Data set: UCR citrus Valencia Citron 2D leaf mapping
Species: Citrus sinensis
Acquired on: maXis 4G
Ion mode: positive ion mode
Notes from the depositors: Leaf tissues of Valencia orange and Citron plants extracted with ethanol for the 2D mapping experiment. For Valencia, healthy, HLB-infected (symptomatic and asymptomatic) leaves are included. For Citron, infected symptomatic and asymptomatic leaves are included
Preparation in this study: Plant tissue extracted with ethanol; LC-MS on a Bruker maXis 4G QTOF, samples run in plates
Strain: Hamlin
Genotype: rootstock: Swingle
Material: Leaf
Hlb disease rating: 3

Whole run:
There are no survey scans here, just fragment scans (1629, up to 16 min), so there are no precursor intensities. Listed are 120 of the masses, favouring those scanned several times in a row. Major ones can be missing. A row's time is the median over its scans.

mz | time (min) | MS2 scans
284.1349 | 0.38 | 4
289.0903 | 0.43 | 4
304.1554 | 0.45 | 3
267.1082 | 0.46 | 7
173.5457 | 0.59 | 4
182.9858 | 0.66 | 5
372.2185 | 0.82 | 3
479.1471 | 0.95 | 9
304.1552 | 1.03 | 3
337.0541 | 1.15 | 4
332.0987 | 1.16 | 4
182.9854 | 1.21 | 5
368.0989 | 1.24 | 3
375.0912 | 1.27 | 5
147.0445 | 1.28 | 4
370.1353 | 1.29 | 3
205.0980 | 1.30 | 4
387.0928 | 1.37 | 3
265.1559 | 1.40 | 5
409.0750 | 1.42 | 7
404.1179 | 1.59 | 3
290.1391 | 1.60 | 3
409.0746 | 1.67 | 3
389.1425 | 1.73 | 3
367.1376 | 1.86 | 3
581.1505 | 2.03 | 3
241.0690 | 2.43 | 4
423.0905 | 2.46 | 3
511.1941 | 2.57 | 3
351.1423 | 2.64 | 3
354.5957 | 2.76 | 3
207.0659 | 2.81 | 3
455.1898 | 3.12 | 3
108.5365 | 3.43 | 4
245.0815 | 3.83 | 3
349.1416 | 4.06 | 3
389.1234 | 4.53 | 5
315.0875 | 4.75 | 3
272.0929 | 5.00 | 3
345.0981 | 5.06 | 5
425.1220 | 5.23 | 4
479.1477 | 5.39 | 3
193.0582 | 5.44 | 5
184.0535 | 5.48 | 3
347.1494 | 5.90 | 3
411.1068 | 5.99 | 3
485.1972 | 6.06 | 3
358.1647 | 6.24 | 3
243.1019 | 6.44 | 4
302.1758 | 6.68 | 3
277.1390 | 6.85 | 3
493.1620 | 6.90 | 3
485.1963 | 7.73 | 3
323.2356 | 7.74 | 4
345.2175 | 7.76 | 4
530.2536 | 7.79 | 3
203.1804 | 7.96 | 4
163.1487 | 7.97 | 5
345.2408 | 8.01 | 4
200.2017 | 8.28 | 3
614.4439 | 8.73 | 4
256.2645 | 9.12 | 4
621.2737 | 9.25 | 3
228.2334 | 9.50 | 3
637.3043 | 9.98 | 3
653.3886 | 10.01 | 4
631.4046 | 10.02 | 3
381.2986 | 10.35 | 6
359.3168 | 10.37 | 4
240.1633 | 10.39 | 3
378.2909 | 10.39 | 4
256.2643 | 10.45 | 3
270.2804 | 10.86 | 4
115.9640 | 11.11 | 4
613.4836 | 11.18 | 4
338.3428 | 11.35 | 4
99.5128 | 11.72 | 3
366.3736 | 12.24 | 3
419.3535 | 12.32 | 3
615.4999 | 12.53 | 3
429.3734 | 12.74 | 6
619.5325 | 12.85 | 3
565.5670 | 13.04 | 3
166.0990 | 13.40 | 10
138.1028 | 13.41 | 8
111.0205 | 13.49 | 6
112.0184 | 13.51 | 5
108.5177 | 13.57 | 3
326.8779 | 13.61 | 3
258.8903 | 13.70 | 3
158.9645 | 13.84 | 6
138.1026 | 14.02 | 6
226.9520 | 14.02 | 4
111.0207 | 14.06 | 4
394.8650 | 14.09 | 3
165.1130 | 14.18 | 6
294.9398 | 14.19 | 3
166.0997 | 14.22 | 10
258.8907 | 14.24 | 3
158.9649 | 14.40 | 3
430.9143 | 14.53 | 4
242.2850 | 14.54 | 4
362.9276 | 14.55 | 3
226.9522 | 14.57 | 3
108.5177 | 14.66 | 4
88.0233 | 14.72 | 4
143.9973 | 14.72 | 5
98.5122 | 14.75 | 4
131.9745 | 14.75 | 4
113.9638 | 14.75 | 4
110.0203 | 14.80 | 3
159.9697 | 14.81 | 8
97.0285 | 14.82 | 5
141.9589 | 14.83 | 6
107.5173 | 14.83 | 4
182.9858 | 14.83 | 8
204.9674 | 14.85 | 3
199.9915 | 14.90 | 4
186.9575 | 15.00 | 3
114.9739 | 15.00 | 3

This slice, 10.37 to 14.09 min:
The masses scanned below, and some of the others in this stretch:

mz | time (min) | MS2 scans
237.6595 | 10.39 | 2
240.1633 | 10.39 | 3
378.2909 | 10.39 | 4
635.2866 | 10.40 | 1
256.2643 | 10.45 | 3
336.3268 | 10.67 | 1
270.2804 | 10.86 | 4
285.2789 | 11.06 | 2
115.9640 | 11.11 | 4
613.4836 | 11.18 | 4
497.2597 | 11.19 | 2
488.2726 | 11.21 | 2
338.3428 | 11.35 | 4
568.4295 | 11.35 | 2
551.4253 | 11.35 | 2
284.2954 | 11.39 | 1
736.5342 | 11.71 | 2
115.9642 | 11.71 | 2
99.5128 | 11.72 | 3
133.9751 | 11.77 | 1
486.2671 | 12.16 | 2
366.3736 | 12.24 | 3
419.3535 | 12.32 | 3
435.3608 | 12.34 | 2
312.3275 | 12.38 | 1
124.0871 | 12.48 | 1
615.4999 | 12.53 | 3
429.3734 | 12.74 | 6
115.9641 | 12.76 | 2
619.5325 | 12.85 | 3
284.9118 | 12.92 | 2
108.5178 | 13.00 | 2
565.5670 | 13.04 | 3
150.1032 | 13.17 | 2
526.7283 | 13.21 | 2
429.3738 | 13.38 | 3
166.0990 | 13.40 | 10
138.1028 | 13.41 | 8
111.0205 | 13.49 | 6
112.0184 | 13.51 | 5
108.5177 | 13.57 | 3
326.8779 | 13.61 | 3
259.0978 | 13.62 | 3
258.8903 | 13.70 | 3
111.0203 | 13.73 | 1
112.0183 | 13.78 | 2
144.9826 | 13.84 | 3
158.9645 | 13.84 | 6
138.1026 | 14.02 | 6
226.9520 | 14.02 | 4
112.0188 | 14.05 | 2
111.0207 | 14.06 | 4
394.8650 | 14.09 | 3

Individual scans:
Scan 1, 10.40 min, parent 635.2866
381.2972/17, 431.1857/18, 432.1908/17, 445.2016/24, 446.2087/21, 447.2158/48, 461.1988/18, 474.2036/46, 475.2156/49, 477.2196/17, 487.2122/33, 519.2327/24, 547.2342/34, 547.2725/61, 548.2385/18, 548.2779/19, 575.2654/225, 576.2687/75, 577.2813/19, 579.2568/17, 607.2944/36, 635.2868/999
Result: C37H39N4O6+; most likely C37H38N4O6 as [M+H]+. No structure assigned. (p = 0.92). Class: Tetrapyrroles and derivatives.
Peaks:
  635.2868 C37H39N4O6+ (precursor)
  607.2944 C36H39N4O5+
  579.2568 C34H35N4O5+
  577.2813 C35H37N4O4+
  575.2654 C35H35N4O4+
  547.2725 C34H35N4O3+
  547.2342 C33H31N4O4+
  432.1908 C25H26N3O4+

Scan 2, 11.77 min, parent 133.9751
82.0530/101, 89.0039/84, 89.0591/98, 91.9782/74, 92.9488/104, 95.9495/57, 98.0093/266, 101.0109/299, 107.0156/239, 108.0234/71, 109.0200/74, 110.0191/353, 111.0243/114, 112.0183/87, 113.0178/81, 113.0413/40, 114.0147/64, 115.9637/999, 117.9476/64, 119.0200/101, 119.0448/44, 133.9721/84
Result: Precursor loses H2O to 115.9637.

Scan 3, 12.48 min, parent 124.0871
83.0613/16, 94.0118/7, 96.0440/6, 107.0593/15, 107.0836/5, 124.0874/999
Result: The ion is C6H10N3+. (p = 1.00).
Peaks:
  124.0874 C6H10N3+ (precursor)
  107.0593 C6H7N2+
  83.0613 C4H7N2+

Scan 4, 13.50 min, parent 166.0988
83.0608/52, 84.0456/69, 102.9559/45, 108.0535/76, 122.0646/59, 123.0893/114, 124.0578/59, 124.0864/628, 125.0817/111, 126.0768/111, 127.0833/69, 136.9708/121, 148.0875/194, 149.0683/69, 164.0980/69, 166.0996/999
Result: Ranked ion formulas (unconfirmed): C8H12N3O+ 0.39. Precursor loses H2O to 148.0875. Low-mass fragments fit 84.0456 C4H6NO+, 83.0608 C4H7N2+.

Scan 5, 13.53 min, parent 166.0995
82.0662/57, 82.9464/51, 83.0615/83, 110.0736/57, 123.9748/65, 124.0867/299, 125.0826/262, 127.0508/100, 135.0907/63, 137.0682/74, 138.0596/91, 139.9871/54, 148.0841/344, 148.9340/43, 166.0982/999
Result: Low-mass fragments fit 83.0615 C4H7N2+, 82.0662 C5H8N+.

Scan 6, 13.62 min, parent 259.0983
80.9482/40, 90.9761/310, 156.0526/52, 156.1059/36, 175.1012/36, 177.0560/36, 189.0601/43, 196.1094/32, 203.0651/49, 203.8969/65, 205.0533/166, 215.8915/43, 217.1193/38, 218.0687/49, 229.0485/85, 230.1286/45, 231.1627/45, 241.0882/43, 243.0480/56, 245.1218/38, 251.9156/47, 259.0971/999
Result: The ion is C15H15O4+. A better scan would help confirm this.

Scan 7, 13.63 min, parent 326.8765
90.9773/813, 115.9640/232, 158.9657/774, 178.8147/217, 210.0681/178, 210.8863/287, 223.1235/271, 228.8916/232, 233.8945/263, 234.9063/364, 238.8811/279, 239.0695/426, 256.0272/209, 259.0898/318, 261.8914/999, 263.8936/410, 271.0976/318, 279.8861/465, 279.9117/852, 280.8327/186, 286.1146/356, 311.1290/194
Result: Likely inorganic or metal-containing ion. A better scan would help confirm this. (p = 0.75)

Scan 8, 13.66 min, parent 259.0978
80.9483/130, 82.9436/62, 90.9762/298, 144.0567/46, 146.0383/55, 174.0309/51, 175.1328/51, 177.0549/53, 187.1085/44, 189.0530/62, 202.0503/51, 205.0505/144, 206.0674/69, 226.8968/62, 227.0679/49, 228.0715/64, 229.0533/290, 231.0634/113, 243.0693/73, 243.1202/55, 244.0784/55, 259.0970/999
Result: The ion is C15H15O4+. A better scan would help confirm this.

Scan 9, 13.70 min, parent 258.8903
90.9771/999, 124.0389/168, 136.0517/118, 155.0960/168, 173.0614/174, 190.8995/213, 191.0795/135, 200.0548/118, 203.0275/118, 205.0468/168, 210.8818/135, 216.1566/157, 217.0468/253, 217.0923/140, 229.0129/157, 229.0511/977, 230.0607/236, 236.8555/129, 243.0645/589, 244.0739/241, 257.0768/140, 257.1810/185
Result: Likely inorganic or metal-containing ion. A better scan would help confirm this. (p = 0.74)

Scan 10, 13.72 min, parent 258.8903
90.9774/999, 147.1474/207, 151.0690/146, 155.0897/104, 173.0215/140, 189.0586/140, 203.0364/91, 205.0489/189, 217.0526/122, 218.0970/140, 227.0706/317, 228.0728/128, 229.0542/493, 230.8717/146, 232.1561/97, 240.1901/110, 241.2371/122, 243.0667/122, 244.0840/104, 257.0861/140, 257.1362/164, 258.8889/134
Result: Likely inorganic or metal-containing ion. A better scan would help confirm this. (p = 0.72)

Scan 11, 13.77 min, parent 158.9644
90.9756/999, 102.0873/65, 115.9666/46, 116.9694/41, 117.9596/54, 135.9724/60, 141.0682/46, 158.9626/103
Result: Likely salt cluster ion. (p = 0.80)

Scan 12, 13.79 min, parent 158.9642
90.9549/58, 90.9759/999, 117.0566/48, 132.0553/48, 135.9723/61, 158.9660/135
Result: Likely salt cluster ion. (p = 0.80)

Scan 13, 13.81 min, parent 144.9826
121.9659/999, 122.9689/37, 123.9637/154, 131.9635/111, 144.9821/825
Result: Likely inorganic or metal-containing ion. (p = 0.80)

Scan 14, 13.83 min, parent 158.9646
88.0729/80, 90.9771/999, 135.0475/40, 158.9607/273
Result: Likely salt cluster ion. A better scan would help confirm this. (p = 0.95)

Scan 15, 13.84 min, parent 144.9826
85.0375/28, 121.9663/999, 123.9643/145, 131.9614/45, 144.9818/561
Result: Likely inorganic or metal-containing ion. (p = 0.80)

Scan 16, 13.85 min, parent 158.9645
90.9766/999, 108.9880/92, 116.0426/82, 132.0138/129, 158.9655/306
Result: Likely salt cluster ion. A better scan would help confirm this. (p = 0.95)

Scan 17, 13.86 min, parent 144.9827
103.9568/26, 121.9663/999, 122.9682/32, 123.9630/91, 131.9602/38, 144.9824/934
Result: Likely inorganic or metal-containing ion. (p = 0.80)

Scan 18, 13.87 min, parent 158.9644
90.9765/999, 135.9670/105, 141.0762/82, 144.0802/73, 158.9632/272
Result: Likely salt cluster ion. A better scan would help confirm this. (p = 0.95)

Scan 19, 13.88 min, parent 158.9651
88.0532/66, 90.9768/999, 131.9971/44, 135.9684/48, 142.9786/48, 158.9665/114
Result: Likely salt cluster ion. A better scan would help confirm this. (p = 0.94)

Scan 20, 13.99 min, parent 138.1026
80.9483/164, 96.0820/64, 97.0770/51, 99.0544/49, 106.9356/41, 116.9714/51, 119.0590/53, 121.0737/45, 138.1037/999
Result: Tentative composition C7H12N3+.

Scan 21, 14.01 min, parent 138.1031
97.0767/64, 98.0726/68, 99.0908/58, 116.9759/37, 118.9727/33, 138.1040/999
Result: Tentative composition C7H12N3+. (p = 0.78).
Peaks:
  138.1040 C7H12N3+ (precursor)
  99.0908 C5H11N2+
  98.0726 C4H8N3+
  97.0767 C5H9N2+

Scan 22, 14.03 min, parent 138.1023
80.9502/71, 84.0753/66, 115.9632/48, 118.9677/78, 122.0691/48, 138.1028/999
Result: Tentative composition C7H12N3+.

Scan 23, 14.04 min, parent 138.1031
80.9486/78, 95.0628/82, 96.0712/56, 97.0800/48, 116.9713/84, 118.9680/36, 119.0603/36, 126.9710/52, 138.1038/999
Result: Tentative composition C7H12N3+. A better scan would help confirm this.

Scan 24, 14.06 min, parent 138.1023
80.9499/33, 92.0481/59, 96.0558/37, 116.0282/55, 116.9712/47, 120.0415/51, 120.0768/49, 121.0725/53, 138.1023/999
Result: C7H12N3+; most likely C7H11N3 as [M+H]+. No structure assigned.

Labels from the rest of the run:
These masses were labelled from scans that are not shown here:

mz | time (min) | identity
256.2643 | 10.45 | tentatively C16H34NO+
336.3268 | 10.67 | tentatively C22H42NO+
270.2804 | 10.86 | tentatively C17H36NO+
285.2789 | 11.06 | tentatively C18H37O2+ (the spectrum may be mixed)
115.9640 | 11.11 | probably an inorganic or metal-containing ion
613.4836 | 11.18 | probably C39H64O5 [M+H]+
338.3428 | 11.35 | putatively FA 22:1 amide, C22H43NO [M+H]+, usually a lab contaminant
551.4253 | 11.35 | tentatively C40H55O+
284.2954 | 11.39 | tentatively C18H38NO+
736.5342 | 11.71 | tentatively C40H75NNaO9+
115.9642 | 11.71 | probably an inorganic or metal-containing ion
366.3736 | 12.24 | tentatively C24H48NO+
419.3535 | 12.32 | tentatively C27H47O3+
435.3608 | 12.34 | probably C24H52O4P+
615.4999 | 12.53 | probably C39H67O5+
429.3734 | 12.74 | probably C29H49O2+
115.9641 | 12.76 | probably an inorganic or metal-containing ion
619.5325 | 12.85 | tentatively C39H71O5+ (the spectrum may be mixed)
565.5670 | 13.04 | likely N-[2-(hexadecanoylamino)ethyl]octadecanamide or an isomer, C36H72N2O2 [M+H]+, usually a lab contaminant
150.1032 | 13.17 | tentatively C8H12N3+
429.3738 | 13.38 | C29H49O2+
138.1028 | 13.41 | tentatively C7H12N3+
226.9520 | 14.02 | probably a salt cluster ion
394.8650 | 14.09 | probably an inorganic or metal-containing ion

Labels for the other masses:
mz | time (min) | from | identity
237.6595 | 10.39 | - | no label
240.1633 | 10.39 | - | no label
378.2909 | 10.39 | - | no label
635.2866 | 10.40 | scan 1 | probably C37H38N4O6 [M+H]+
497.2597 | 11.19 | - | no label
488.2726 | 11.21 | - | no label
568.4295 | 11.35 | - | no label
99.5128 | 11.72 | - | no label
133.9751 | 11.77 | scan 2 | no label
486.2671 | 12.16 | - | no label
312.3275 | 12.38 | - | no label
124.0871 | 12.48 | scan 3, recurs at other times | C6H10N3+ (perhaps background, or a peak's tail)
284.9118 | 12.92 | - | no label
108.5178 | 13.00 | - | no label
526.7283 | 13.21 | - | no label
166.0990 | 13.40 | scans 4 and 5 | no label
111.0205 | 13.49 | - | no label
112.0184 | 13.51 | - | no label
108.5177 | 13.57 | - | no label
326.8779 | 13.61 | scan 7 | probably an inorganic or metal-containing ion
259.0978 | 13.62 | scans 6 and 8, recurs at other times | probably C15H15O4+ (perhaps background, or a peak's tail)
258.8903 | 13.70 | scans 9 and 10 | probably an inorganic or metal-containing ion
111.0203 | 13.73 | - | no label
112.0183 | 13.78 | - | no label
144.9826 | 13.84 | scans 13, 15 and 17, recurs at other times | probably an inorganic or metal-containing ion (perhaps background, or a peak's tail)
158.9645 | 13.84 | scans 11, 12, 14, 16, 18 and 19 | probably a salt cluster ion
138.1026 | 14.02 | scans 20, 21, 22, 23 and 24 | probably C7H11N3 [M+H]+
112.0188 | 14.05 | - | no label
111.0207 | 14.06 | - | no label